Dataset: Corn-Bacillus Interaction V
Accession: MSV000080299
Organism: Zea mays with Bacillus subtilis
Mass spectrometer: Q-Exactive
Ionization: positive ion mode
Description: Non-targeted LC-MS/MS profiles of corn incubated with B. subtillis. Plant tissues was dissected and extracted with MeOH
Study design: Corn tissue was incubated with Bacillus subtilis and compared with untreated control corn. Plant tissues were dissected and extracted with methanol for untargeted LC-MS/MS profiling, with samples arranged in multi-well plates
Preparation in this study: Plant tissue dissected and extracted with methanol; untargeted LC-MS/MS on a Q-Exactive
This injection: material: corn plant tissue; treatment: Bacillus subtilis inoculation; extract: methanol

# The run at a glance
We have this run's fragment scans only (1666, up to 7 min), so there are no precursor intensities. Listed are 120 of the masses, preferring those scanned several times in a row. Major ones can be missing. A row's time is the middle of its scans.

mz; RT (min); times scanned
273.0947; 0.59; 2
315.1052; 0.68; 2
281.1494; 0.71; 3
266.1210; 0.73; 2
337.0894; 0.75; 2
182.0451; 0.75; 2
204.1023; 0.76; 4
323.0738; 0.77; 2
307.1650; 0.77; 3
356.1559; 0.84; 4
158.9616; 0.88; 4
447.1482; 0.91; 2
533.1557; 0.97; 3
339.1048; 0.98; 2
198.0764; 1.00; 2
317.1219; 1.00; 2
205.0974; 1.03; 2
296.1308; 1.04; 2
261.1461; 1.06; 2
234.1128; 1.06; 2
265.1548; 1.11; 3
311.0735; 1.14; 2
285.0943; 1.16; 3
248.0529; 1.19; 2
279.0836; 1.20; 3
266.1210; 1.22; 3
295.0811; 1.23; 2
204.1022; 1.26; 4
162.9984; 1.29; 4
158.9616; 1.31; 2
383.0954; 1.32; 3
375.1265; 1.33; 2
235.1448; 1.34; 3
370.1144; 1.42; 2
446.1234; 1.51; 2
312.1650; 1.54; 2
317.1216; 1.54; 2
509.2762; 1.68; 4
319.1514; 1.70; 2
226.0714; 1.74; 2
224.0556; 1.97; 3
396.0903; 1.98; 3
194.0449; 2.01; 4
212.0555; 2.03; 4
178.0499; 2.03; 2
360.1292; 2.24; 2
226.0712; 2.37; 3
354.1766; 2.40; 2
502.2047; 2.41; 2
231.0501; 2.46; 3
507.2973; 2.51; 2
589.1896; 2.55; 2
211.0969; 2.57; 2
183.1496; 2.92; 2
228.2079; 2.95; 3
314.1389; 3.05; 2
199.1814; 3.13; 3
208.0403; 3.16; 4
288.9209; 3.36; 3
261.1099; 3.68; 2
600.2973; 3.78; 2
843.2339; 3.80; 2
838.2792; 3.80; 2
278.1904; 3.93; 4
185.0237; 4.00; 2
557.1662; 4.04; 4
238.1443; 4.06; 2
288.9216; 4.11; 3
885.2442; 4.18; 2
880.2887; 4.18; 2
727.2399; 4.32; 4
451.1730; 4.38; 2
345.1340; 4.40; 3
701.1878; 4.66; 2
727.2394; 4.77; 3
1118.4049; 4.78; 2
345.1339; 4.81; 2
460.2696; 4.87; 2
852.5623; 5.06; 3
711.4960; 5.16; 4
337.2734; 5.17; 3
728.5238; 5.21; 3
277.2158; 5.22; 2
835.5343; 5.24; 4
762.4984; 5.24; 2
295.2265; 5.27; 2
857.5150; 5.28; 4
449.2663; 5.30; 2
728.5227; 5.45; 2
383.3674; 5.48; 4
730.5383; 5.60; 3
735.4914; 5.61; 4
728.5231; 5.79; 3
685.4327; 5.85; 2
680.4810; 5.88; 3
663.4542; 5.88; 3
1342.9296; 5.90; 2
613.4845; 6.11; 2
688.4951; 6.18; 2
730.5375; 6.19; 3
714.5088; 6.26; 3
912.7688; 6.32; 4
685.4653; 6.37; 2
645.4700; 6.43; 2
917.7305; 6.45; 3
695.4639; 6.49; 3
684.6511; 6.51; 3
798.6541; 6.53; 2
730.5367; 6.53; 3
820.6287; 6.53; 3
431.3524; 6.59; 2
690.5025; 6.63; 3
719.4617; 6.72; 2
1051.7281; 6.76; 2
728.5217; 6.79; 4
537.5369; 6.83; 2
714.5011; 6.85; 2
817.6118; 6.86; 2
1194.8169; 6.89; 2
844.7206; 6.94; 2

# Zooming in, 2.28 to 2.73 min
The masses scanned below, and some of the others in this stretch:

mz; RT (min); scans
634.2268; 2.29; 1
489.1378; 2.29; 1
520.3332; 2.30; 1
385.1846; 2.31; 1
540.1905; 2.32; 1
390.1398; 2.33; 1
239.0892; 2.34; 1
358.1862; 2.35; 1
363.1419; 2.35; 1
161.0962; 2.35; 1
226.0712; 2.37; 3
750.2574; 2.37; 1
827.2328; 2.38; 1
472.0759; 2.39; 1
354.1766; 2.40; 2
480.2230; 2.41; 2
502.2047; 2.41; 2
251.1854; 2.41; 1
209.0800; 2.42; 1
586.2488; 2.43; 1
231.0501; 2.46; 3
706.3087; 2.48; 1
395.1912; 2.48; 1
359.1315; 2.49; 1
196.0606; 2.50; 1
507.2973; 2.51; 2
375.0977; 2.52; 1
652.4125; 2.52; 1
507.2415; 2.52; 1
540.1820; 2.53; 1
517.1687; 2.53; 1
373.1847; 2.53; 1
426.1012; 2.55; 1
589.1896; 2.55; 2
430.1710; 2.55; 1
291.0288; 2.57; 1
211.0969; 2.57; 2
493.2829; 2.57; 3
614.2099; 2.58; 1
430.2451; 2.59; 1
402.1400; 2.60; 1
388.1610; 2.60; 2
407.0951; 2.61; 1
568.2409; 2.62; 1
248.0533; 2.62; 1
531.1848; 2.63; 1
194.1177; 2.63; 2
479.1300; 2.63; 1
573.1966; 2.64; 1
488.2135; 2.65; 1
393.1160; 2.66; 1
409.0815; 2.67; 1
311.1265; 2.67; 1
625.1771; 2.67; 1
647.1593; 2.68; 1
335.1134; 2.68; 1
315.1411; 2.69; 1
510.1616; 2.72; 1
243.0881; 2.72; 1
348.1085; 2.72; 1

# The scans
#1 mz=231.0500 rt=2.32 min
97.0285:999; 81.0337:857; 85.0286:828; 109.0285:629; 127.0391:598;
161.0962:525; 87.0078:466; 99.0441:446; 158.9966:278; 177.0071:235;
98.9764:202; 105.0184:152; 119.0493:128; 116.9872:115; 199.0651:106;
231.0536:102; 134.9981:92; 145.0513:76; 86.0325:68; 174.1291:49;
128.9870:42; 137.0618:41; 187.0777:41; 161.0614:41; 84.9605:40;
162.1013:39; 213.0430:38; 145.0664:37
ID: Composition C9H11O7+; not identified further.
Peak assignments:
127.0391 C6H7O3+
119.0493 C8H7O+
109.0285 C6H5O2+
105.0184 C3H5O4+
99.0441 C5H7O2+
97.0285 C5H5O2+
87.0078 C3H3O3+
85.0286 C4H5O2+
81.0337 C5H5O+

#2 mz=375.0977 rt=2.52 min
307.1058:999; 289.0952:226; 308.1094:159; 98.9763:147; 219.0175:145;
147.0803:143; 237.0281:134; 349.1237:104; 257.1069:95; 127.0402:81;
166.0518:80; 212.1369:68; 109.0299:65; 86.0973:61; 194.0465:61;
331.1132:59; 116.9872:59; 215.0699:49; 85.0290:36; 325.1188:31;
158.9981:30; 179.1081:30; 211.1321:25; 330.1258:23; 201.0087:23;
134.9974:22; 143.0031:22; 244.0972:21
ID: Probably not a sample metabolite as such: iron adduct ion, FeC15H24N2O4Na+.

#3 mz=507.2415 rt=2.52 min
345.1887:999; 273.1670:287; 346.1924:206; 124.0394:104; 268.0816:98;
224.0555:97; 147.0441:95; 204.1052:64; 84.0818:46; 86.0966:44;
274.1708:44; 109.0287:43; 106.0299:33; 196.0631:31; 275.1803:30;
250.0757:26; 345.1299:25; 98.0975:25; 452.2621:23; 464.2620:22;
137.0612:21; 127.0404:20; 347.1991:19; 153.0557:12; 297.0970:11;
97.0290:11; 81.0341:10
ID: Ion C21H40NaO12+, likely [M+Na]+ of C21H40O12; structure open.
Peak assignments:
345.1887 C15H30NaO7+
273.1670 C12H26NaO5+
147.0441 C9H7O2+
109.0287 C6H5O2+

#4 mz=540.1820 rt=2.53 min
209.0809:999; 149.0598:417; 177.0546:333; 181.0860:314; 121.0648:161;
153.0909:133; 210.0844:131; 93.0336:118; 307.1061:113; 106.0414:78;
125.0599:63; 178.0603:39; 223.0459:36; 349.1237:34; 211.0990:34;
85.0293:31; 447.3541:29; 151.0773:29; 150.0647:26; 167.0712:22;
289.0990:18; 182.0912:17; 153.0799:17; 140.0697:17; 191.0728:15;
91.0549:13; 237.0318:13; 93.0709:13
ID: Low-mass fragments fit 125.0599 C7H9O2+, 121.0648 C8H9O+, 93.0336 C6H5O+.

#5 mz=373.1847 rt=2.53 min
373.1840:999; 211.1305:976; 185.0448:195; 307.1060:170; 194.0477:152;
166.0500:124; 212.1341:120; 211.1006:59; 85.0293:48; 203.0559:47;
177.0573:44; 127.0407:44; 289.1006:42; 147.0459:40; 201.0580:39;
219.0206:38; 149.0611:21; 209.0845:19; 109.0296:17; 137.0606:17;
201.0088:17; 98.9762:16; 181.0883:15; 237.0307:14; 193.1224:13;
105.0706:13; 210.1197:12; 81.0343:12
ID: Best ion formula, uncertain: C16H30NaO8+.
Peak assignments:
373.1840 C16H30NaO8+ precursor
211.1305 C10H20NaO3+
203.0559 C8H11O6+
185.0448 C8H9O5+
85.0293 C4H5O2+

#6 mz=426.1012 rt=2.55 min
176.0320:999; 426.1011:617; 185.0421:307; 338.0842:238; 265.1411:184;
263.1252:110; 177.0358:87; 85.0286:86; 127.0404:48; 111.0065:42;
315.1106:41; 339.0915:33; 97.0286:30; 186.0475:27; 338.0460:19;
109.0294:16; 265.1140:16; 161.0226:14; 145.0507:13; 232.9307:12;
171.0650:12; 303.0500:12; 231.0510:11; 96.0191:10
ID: Ion C16H21NNaO11+, likely [M+Na]+ of C16H21NO11; structure open.
Peak assignments:
426.1011 C16H21NNaO11+ precursor
338.0842 C13H17NNaO8+ loss of C3H4O3
263.1252 C13H20NaO4+
185.0421 C6H10NaO5+
176.0320 C7H7NNaO3+
85.0286 C4H5O2+

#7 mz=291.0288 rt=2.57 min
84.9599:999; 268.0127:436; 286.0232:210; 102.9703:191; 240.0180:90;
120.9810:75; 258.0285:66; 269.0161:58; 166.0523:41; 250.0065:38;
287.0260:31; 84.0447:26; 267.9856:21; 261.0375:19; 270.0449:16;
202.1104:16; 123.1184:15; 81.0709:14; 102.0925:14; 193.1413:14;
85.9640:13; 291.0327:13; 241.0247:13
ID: Probably not a sample metabolite as such: calcium adduct ion, CaC11H11N2O5+.

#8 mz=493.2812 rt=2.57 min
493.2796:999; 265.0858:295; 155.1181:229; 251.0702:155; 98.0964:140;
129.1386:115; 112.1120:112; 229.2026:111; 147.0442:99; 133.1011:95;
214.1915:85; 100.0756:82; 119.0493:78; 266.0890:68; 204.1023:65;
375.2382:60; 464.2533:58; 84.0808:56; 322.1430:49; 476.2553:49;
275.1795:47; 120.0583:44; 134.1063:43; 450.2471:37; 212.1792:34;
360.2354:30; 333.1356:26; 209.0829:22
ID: Tentatively O=C1C2c3cc(ccc3OC2c2ccc(O)cc2)C2CC(O)=NCCCN1CCCCNCCCN2 or a related isomer (C28H36N4O4, [M+H]+).
Ranked candidates for C28H36N4O4 [M+H]+:
O=C1C2c3cc(ccc3OC2c2ccc(O)cc2)C2CC(O)=NCCCN1CCCCNCCCN2, p=35%
O=C1CC2NCCCNCCCCN(CCCN1)C(=O)C=Cc1ccc(O)c(c1)Oc1ccc2cc1, p=12%
O=C1CC2NCCCNCCCCN(CCCN1)C(=O)C1c3c(cccc32)OC1c1ccc(O)cc1, p=11%
O=C1CC2NCCCCNCCCN(CCCN1)C(=O)C1c3cc2ccc3OC1c1ccc(O)cc1, p=6%
not listed, p=36%
Peak assignments:
493.2796 C28H37N4O4+ precursor
476.2553 C28H34N3O4+ loss of NH3
464.2533 C27H34N3O4+ loss of CH3N
375.2382 C20H31N4O3+
333.1356 C19H17N4O2+
322.1430 C20H20NO3+
275.1795 C21H23+
265.0858 C17H13O3+
251.0702 C16H11O3+
229.2026 C11H25N4O+
214.1915 C11H24N3O+
209.0829 C12H9N4+
204.1023 C12H14NO2+
155.1181 C8H15N2O+
147.0442 C9H7O2+
133.1011 C10H13+
129.1386 C7H17N2+
119.0493 C8H7O+
112.1120 C7H14N+
100.0756 C5H10NO+
98.0964 C6H12N+
84.0808 C5H10N+

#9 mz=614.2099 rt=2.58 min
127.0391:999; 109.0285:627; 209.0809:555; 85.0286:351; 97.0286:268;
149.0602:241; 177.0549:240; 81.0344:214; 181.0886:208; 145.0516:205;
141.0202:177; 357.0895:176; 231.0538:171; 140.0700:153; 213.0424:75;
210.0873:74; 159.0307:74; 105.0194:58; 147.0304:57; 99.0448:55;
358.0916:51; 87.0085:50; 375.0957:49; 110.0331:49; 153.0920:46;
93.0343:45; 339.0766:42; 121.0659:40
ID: Best ion formula, uncertain: C27H36NO15+. A better scan would help confirm this.
Peak assignments:
339.0766 C8H19O14+
231.0538 C12H9NO4+•
209.0809 C11H13O4+
181.0886 C13H11N+•
177.0549 C10H9O3+
153.0920 C9H13O2+
149.0602 C9H9O2+
127.0391 C6H7O3+
109.0285 C6H5O2+
99.0448 C5H7O2+
97.0286 C5H5O2+
93.0343 C6H5O+
87.0085 C3H3O3+
85.0286 C4H5O2+
81.0344 C5H5O+

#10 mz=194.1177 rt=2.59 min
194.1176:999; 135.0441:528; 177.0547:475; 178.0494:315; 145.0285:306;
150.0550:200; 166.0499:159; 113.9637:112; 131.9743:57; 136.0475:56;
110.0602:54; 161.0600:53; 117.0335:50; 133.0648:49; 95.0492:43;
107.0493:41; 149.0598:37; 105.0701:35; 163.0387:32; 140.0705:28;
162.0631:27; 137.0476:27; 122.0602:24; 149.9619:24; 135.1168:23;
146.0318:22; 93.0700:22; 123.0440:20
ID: Best ion formula, uncertain: C11H16NO2+.

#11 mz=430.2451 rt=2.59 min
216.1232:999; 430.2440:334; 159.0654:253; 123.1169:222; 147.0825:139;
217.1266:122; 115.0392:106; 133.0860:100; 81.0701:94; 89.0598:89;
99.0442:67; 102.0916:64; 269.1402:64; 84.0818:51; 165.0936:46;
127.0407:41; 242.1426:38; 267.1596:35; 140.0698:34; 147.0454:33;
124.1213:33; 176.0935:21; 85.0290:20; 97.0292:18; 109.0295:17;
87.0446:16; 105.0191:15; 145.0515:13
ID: Likely COC(=O)CCC(=O)OCCN1C(C)(C)CC(OC(=O)CCC(=O)OC)CC1(C)C (C21H35NO8, [M+H]+).
Ranked candidates for C21H35NO8 [M+H]+:
COC(=O)CCC(=O)OCCN1C(C)(C)CC(OC(=O)CCC(=O)OC)CC1(C)C, p=76%
not listed, p=24%
Peak assignments:
430.2440 C21H36NO8+ precursor
216.1232 C10H18NO4+
159.0654 C7H11O4+
133.0860 C6H13O3+
123.1169 C9H15+
115.0392 C5H7O3+
102.0916 C5H12NO+
99.0442 C5H7O2+
89.0598 C4H9O2+
84.0818 C5H10N+ tetrahydropyridinium (piperidine type)
81.0701 C6H9+

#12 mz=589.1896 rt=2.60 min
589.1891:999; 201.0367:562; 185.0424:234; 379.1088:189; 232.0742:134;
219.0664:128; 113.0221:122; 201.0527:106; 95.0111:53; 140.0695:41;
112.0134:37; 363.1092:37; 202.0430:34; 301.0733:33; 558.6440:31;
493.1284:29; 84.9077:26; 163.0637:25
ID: Ion C27H34NaO13+, likely [M+Na]+ of C27H34O13; structure open.
Peak assignments:
589.1891 C27H34NaO13+ precursor
363.1092 C18H19O8+
232.0742 C13H12O4+•
201.0527 C10H10NaO3+
201.0367 C6H10NaO6+
185.0424 C6H10NaO5+
95.0111 C3H4NaO2+

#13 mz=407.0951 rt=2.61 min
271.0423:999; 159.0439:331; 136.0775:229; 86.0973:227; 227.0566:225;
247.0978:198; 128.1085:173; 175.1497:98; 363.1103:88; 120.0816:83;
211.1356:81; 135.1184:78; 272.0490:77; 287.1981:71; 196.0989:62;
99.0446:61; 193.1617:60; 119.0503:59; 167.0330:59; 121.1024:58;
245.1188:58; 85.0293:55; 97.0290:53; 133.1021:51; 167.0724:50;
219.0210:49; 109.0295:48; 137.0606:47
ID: Low-mass fragments fit 120.0816 C8H10N+, 99.0446 C5H7O2+, 97.0290 C5H5O2+.

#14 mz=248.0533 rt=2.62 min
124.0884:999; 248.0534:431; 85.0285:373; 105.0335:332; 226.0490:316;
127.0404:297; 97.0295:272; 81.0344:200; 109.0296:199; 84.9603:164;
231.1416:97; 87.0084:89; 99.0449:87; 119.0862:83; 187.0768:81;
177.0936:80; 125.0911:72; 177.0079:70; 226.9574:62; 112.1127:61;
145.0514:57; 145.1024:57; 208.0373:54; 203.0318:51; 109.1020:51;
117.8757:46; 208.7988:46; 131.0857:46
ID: Best ion formula, uncertain: C10H11NNaO5+. Another ion of the same compound would help confirm this.

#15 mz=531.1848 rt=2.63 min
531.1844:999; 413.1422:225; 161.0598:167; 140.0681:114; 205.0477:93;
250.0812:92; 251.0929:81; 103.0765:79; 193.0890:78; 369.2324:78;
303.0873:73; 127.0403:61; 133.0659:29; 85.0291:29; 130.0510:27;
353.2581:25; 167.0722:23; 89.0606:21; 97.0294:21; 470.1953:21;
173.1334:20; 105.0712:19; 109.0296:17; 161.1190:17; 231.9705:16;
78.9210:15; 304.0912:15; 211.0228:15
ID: Low-mass fragments fit 173.1334 C13H17+, 85.0291 C4H5O2+.

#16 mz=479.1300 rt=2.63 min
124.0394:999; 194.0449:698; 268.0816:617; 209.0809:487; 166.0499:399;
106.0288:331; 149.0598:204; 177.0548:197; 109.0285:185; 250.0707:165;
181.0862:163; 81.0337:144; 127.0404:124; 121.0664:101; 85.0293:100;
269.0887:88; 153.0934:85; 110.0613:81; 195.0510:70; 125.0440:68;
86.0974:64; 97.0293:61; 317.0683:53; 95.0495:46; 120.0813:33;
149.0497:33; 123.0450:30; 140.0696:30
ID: Low-mass fragments fit 124.0394 C6H6NO2+, 109.0285 C6H5O2+, 81.0337 C5H5O+.

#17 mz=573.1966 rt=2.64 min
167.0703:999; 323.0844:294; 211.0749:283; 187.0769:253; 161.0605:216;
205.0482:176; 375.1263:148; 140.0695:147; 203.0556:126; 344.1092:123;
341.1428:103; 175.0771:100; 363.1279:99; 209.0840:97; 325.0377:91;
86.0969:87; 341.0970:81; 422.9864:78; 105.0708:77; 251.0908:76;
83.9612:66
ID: Ion C27H34NaO12+, likely [M+Na]+ of C27H34O12; structure open. A better scan would help confirm this.
Peak assignments:
375.1263 C14H24NaO10+
341.1428 C13H25O10+
325.0377 C8H14NaO12+
251.0908 C13H15O5+
211.0749 C14H11O2+
205.0482 C9H10NaO4+
203.0556 C8H11O6+
167.0703 C9H11O3+
161.0605 C10H9O2+
105.0708 C8H9+

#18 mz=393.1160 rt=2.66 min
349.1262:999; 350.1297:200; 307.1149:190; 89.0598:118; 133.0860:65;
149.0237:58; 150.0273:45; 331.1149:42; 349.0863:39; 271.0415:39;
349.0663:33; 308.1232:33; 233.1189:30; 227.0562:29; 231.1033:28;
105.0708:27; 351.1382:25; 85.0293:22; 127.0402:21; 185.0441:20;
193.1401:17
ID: Neutral losses: CO2 to 349.1262, C3H2O3 to 307.1149. Low-mass fragments fit 133.0860 C6H13O3+, 89.0598 C4H9O2+. Tentative formulas, best first: C20H19F2O6+, score 0.16.

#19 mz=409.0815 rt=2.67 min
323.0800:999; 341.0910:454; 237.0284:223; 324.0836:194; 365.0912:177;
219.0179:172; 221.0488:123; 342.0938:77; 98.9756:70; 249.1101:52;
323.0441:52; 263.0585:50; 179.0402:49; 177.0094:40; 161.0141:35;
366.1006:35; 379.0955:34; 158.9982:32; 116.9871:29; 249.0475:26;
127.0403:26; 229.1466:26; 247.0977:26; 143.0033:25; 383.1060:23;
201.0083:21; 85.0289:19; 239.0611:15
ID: Neutral losses: CO2 to 365.0912, C3H2O3 to 323.0800. Tentative formulas, best first: C16H17N4O7S+, score 0.54. The first would be C16H16N4O7S as [M+H]+. If C16H17N4O7S+: fragment formulas: 365.0912 C15H17N4O5S+, 323.0800 C13H15N4O4S+, 323.0441 C12H11N4O5S+, 219.0179 C5H7N4O4S+, 98.9756 H3O4S+.

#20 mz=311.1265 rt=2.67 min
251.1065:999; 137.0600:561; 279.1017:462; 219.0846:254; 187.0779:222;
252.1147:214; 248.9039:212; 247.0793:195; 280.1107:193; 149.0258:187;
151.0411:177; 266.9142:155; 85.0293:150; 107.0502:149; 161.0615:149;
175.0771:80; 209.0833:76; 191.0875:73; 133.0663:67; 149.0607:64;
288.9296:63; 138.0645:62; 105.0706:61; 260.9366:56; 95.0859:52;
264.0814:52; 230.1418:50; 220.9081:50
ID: Best ion formula, uncertain: C19H19O4+. A better scan would help confirm this.
Peak assignments:
280.1107 C18H16O3+•
279.1017 C18H15O3+ loss of CH4O
252.1147 C17H16O2+•
251.1065 C17H15O2+ loss of C2H4O2
149.0607 C9H9O2+
137.0600 C8H9O2+
107.0502 C7H7O+
105.0706 C8H9+
95.0859 C7H11+
85.0293 C4H5O2+

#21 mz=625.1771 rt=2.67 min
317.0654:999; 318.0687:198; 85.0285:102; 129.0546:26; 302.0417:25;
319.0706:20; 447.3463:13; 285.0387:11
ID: Putatively isorhamnetin-3-O-rutinoside (C28H32O16, [M+H]+): COc1cc(-c2oc3cc(O)cc(O)c3c(=O)c2OC2OC(COC3OC(C)C(O)C(O)C3O)C(O)C(O)C2O)ccc1O The spectrum does not separate it from Isorhamnetin 3-O-neohesperidoside (COc1cc(-c2oc3cc(O)cc(O)c3c(=O)c2OC2OC(CO)C(O)C(O)C2OC2OC(C)C(O)C(O)C2O)ccc1O).
Peak assignments:
317.0654 C16H13O7+
129.0546 C6H9O3+
85.0285 C4H5O2+

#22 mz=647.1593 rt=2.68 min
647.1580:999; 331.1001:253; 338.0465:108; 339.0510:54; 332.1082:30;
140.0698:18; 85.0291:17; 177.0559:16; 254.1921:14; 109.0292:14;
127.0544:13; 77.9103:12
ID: Appears at about the same time as scan 21, and the two masses fit one molecule, C28H32O16, as [M+H]+ there and [M+Na]+ here. Likely isorhamnetin-3-O-rutinoside, COc1cc(-c2oc3cc(O)cc(O)c3c(=O)c2OC2OC(COC3OC(C)C(O)C(O)C3O)C(O)C(O)C2O)ccc1O or a close isomer (C28H32O16, [M+Na]+).
Peak assignments:
647.1580 C28H32NaO16+ precursor
331.1001 C12H20NaO9+
127.0544 C10H7+
109.0292 C6H5O2+
85.0291 C4H5O2+

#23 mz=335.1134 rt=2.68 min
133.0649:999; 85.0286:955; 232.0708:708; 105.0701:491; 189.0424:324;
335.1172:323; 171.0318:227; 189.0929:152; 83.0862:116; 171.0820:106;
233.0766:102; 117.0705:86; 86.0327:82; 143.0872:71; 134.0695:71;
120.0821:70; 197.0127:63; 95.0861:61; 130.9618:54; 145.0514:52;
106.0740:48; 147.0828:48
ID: Best ion formula, uncertain: C17H19O7+. Another ion of the same compound would help confirm this.
Peak assignments:
133.0649 C9H9O+
117.0705 C9H9+
105.0701 C8H9+
95.0861 C7H11+
85.0286 C4H5O2+
83.0862 C6H11+

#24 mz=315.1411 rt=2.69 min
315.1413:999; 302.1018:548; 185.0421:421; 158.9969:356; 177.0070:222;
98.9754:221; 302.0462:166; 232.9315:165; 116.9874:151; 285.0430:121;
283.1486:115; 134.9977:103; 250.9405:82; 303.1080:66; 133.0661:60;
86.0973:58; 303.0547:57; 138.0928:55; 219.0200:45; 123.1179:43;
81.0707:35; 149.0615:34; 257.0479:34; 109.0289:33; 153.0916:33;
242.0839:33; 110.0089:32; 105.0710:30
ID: Low-mass fragments fit 153.0916 C9H13O2+, 109.0289 C6H5O2+, 86.0973 C5H12N+, 81.0707 C6H9+.

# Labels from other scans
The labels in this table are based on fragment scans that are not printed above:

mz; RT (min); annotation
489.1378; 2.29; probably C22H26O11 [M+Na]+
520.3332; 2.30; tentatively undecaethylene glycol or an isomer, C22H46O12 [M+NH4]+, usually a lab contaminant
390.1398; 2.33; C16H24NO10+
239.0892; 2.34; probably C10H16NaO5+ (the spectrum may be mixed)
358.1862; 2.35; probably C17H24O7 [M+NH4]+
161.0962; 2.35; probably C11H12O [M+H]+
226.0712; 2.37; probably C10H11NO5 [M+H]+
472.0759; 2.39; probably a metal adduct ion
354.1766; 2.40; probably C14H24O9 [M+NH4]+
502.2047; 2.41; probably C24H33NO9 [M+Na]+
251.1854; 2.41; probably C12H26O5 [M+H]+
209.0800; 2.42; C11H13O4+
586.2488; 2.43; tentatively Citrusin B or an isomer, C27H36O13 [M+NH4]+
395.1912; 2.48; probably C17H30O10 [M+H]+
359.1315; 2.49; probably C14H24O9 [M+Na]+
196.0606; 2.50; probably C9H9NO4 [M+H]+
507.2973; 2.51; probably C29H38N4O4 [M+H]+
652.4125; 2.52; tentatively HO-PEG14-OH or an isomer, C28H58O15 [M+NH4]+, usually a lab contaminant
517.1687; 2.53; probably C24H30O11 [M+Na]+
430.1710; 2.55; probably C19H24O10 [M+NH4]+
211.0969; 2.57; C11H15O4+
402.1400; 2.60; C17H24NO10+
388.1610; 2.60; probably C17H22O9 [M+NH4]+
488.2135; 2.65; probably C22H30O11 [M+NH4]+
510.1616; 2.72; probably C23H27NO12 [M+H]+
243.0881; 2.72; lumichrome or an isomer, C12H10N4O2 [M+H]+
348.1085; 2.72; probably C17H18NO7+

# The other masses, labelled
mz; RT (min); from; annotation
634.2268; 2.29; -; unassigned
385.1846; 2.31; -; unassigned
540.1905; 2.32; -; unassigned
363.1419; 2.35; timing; probably [M+Na]+ of the molecule that gives 358.1862 (C17H24O7)
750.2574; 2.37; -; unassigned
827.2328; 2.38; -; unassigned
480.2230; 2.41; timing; probably [M+H]+ of the molecule that gives 502.2047 (C24H33NO9)
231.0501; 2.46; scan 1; C9H11O7+
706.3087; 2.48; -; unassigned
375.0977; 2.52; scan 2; probably an iron adduct ion
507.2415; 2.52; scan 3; probably C21H40O12 [M+Na]+
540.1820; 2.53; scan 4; unassigned
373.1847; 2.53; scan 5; tentatively C16H30NaO8+
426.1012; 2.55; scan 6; probably C16H21NO11 [M+Na]+
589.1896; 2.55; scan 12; probably C27H34O13 [M+Na]+
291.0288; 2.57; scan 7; probably a calcium adduct ion
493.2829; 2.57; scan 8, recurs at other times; tentatively O=C1C2c3cc(ccc3OC2c2ccc(O)cc2)C2CC(O)=NCCCN1CCCCNCCCN2 or an isomer, C28H36N4O4 [M+H]+ (perhaps background, or a peak's tail)
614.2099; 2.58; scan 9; tentatively C27H36NO15+
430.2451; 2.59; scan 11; likely COC(=O)CCC(=O)OCCN1C(C)(C)CC(OC(=O)CCC(=O)OC)CC1(C)C, C21H35NO8 [M+H]+, usually a lab contaminant
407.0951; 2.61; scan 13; unassigned
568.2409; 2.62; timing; probably [M+NH4]+ of the molecule that gives 573.1966 (C27H34O12)
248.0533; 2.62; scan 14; tentatively C10H11NNaO5+
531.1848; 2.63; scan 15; unassigned
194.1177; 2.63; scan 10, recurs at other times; tentatively C11H16NO2+ (perhaps background, or a peak's tail)
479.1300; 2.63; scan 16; unassigned
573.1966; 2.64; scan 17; probably C27H34O12 [M+Na]+
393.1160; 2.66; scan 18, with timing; probably [M+Na]+ of the molecule that gives 388.1610 (C17H22O9)
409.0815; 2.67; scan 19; unassigned
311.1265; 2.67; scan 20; tentatively C19H19O4+
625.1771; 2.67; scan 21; putatively isorhamnetin-3-O-rutinoside or an isomer, C28H32O16 [M+H]+
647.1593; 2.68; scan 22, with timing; probably [M+Na]+ of the molecule that gives 625.1771 (putatively isorhamnetin-3-O-rutinoside or an isomer)
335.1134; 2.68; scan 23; tentatively C17H19O7+
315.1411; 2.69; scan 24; unassigned

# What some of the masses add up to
- At 2.35 min, 2 masses probably come from one molecule, C17H24O7: 358.1862 [M+NH4]+ and 363.1419 [M+Na]+.
- At 2.41 min, 2 masses probably come from one molecule, C24H33NO9: 502.2047 [M+Na]+ and 480.2230 [M+H]+.
- At 2.60 min, 2 masses probably come from one molecule, C17H22O9: 388.1610 [M+NH4]+ and 393.1160 [M+Na]+.
- At 2.64 min, 2 masses probably come from one molecule, C27H34O12: 573.1966 [M+Na]+ and 568.2409 [M+NH4]+.
- At 2.67 min, 2 masses probably come from one molecule, putatively isorhamnetin-3-O-rutinoside or an isomer (C28H32O16): 625.1771 [M+H]+ and 647.1593 [M+Na]+.